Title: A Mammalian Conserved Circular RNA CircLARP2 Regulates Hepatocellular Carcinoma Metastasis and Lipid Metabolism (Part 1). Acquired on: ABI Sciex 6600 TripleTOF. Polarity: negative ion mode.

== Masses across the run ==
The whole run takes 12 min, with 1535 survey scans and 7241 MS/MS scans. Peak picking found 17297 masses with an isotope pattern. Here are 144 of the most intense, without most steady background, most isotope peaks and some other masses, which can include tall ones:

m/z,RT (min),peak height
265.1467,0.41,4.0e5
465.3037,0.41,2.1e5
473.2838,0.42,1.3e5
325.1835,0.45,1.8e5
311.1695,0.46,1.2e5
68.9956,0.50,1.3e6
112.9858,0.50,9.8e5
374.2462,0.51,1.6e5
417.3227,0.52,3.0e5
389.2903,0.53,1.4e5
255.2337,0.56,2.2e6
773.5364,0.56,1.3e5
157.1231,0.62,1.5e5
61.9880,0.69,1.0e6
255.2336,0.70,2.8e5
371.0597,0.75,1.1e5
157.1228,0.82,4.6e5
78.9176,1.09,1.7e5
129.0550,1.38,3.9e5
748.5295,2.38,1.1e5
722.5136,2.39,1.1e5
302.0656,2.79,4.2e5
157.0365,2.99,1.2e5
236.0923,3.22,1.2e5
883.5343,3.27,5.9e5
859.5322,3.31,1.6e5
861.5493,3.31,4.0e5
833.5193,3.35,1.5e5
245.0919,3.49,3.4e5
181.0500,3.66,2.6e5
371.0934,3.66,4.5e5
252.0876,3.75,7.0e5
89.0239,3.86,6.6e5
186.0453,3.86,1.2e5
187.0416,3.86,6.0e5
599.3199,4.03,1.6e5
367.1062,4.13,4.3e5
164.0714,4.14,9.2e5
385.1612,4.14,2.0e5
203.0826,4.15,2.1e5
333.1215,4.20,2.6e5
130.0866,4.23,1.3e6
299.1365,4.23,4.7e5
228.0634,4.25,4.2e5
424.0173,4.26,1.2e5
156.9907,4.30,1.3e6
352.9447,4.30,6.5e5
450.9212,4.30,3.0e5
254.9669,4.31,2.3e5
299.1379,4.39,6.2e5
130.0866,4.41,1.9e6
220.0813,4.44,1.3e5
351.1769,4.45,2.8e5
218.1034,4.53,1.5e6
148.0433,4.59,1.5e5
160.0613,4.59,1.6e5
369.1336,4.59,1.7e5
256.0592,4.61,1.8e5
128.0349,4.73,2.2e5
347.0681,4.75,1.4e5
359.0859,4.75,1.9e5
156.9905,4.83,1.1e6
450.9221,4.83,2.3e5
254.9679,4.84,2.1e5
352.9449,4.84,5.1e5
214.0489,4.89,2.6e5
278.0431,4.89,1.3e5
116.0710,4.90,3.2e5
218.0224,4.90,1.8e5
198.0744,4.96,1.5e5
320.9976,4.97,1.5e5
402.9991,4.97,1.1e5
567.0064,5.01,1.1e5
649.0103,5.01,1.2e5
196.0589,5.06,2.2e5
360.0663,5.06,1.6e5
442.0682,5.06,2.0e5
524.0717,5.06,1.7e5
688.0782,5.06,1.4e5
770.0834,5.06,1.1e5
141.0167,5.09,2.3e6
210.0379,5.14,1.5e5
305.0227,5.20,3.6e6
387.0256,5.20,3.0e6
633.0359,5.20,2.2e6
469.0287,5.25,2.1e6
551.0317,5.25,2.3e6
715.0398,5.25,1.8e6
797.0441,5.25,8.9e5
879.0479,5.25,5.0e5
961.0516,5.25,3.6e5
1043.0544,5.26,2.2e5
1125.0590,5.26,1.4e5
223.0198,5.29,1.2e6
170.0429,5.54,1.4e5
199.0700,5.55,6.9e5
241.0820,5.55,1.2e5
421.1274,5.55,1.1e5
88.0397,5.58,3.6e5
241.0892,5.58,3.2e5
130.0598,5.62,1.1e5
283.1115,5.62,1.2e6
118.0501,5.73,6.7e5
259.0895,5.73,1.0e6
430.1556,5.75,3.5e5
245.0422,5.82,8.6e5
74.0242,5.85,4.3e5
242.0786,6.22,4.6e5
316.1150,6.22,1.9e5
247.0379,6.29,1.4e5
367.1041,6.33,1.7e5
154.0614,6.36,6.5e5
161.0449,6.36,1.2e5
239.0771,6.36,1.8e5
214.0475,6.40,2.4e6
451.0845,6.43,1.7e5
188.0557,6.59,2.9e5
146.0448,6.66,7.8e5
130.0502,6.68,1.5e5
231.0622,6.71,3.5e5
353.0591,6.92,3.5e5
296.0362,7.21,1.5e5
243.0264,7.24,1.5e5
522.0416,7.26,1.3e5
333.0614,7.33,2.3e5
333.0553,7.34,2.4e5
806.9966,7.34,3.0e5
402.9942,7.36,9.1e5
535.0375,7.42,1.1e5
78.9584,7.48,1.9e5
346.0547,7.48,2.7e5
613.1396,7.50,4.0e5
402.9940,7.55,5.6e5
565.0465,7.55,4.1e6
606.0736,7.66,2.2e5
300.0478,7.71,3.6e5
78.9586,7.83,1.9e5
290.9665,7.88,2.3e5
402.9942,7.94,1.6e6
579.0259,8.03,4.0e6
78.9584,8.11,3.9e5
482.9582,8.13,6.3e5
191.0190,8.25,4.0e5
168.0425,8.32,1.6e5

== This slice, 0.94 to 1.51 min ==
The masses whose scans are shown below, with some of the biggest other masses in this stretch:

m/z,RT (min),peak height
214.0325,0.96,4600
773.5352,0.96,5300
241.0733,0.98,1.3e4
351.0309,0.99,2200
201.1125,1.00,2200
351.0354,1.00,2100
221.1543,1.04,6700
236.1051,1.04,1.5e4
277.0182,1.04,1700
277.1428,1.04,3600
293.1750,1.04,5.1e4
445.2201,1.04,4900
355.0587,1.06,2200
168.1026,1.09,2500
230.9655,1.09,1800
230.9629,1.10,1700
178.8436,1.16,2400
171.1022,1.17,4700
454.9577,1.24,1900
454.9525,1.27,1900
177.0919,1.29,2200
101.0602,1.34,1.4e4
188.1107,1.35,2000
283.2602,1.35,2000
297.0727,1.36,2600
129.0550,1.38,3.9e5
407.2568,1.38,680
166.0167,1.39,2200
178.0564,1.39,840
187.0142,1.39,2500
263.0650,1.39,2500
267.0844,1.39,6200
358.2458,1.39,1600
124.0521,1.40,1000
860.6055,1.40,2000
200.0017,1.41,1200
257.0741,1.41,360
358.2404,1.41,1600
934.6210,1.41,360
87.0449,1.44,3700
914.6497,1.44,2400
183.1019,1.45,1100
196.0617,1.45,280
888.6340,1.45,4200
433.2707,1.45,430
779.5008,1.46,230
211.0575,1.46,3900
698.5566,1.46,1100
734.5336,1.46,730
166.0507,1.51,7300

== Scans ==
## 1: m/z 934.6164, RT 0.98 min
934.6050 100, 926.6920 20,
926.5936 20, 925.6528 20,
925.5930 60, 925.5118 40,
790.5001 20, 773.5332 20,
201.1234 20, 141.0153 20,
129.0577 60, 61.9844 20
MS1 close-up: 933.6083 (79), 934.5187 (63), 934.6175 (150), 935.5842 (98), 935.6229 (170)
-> Tentatively the lipid PC 42:7;O (C50H86NO9P, [M+CH3COO]-).

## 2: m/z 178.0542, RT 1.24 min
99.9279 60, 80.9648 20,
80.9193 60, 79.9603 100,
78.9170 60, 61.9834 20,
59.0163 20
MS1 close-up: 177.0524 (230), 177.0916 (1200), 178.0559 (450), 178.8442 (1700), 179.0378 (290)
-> Best ion formula, uncertain: C6H12NO3S-. Some main peaks are unassigned, so the spectrum may be mixed.

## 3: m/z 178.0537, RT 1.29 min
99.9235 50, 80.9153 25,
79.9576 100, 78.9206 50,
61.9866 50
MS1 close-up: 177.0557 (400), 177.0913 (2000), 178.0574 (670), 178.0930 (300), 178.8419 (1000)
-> Best ion formula, uncertain: C6H12NO3S-. Some main peaks are unassigned, so the spectrum may be mixed.

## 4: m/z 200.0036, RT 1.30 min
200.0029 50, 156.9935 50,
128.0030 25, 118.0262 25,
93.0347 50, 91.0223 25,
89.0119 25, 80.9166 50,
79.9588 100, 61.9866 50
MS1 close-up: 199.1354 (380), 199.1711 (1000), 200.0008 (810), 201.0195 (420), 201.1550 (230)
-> Best ion formula, uncertain: C7H6NO4S-.

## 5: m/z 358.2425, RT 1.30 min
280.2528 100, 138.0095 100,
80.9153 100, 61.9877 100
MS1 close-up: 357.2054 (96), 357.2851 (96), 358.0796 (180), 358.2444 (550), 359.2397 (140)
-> Ion formula C19H36NO3S-; adduct and structure open. This scan alone may not settle the call. Some main peaks are unassigned, so the spectrum may be mixed. The spectrum may be mixed.

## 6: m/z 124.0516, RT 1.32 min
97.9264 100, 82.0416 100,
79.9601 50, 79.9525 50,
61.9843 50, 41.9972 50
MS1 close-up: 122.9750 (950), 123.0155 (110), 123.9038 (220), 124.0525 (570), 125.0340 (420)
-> Best ion formula, uncertain: C5H6N3O-. Some main peaks are unassigned, so the spectrum may be mixed.

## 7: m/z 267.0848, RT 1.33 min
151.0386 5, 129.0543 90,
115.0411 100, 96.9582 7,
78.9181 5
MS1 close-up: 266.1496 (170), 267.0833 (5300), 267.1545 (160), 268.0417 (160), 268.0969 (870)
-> Unknown.

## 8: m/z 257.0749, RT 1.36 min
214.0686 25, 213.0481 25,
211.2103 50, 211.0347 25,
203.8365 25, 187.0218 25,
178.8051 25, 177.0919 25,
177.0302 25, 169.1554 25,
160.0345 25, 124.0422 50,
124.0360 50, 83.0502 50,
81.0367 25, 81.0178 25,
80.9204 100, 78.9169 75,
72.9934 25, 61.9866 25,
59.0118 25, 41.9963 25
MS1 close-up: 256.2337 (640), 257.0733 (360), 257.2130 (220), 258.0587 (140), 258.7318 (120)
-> Low-mass fragments fit 72.9934 C2HO3-. The spectrum may be mixed.

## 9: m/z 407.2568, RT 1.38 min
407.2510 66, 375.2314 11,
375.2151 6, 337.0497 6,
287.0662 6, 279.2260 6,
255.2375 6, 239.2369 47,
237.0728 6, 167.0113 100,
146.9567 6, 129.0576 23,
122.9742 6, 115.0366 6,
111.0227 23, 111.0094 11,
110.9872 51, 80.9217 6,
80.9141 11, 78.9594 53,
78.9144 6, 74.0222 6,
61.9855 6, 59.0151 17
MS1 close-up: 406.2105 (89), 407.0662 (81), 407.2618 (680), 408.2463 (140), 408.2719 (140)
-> Mass differences fit CH4O to 375.2314. Low-mass fragments fit 111.0094 C5H3O3-.

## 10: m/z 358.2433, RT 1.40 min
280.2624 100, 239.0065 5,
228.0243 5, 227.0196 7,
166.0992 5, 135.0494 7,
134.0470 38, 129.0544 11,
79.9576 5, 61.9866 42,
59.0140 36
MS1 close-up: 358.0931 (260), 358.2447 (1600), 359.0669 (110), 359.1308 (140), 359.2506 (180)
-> Best ion formula, uncertain: C19H36NO3S-. This scan alone may not settle the call. (p = 0.76).
Peak assignments: 59.0140: C2H3O2-; 129.0544: C6H9O3-; 280.2624: C18H34NO-

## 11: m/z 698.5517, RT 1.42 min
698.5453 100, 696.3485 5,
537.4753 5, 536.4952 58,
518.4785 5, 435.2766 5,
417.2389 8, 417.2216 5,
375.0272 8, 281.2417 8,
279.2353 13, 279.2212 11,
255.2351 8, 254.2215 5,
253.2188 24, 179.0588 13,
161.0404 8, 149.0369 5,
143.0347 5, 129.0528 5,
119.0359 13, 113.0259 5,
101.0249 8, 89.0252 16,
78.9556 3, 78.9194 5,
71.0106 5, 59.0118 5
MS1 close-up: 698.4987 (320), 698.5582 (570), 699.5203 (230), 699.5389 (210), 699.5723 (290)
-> Mass differences fit C6H10O5 to 536.4952. Low-mass fragments fit 101.0249 C4H5O3-.

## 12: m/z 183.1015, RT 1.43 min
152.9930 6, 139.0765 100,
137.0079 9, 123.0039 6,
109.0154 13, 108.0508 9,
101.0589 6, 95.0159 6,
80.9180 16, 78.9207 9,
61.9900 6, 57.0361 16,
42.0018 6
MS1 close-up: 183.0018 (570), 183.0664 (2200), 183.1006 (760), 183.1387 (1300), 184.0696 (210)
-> Tentative formulas, best first: C10H15O3- 0.44. The spectrum may be mixed.

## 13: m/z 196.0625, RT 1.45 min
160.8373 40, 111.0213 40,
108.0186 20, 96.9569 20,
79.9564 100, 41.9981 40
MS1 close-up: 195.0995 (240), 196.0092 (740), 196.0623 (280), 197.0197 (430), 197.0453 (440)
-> Best ion formula, uncertain: C9H10NO4-. This ion alone may not settle the call. Some main peaks are unassigned, so the spectrum may be mixed. The spectrum may be mixed.

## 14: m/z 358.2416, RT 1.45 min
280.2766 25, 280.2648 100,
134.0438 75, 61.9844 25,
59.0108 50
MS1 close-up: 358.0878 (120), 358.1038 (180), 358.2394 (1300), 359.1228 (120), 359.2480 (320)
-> Ion C19H36NO3S-, likely [M-H]- of C19H37NO3S; structure open. (p = 0.77).
Structure candidates for C19H37NO3S [M-H]-, most likely first: N-palmitoyl-cysteine, CCCCCCCCCCCCCCCC(=O)NC(CS)C(=O)O, p=0.43; not listed, p=0.57
Peak assignments: 280.2648: C18H34NO-

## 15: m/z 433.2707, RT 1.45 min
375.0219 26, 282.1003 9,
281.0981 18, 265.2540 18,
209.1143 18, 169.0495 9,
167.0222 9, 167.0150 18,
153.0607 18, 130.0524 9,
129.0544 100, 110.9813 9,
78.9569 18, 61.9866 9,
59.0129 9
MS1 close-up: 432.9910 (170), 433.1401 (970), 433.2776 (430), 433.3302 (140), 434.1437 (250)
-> Low-mass fragments fit 59.0129 C2H3O2-. Tentative formulas, best first: C24H37N2O5- 0.15.

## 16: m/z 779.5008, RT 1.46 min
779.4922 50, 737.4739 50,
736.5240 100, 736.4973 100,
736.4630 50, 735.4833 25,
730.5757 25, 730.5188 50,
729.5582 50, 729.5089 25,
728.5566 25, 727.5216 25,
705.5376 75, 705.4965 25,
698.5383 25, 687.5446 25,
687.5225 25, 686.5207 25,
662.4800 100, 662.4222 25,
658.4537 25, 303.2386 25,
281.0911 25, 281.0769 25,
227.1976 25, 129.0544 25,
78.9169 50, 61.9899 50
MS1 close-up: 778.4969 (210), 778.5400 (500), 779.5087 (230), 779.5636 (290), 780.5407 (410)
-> Mass differences fit HNCO to 736.4973, C2H2O3 to 705.4965.

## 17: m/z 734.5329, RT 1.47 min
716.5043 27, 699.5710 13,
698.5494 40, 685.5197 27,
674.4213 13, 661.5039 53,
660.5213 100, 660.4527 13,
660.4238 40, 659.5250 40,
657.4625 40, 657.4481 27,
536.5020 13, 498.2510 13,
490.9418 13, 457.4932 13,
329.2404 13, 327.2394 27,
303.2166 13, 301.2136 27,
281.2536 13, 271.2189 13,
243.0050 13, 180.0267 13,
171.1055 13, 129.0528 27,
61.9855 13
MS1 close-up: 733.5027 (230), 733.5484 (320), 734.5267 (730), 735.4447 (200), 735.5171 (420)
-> Best ion formula, uncertain: C40H77ClNO8-. This ion alone may not settle the call.

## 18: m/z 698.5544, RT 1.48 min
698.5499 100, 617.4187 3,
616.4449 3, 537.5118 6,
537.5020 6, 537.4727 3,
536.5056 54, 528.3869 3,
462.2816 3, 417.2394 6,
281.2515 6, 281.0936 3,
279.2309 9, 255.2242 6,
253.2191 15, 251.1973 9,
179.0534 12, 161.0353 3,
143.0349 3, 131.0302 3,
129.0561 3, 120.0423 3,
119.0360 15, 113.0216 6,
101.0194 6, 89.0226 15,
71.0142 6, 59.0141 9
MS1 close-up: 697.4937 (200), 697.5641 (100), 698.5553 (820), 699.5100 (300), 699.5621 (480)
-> Low-mass fragments fit 71.0142 C3H3O2-, 59.0141 C2H3O2-. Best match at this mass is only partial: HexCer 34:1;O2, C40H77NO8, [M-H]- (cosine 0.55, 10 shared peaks).

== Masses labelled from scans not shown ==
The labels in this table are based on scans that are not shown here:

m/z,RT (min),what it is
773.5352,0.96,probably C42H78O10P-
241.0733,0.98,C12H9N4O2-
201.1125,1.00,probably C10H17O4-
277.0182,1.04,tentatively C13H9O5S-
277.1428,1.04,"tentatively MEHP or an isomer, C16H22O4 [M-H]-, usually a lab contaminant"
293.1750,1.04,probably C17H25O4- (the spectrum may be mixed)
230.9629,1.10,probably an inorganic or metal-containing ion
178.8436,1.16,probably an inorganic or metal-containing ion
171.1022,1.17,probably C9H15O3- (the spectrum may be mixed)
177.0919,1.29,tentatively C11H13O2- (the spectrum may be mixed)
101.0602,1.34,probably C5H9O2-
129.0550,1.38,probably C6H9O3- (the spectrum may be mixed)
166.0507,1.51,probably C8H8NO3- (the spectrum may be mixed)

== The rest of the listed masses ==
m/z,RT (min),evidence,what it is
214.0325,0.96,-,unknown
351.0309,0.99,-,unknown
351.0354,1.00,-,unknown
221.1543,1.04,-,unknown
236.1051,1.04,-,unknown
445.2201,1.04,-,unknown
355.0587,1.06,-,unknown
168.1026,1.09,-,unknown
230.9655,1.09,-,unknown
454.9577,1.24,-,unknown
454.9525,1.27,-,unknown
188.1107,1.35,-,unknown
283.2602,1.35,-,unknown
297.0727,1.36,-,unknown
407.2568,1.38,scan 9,unknown
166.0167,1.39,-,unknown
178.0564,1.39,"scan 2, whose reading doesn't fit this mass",unknown
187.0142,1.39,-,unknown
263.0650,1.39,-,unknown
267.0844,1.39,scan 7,unknown
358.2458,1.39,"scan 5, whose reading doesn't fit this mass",unknown
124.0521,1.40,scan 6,tentatively C5H6N3O- (the spectrum may be mixed)
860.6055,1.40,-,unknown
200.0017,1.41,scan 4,tentatively C7H6NO4S-
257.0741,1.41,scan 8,unknown
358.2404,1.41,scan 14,probably C19H37NO3S [M-H]-
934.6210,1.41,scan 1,"tentatively PC 42:7;O, C50H86NO9P [M+CH3COO]-"
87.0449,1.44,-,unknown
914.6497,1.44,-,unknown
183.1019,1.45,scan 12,unknown
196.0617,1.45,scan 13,tentatively C9H10NO4- (the spectrum may be mixed)
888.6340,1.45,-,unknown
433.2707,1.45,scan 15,unknown
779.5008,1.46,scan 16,unknown
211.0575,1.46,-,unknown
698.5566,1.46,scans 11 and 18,unknown
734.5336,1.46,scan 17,tentatively C40H77ClNO8-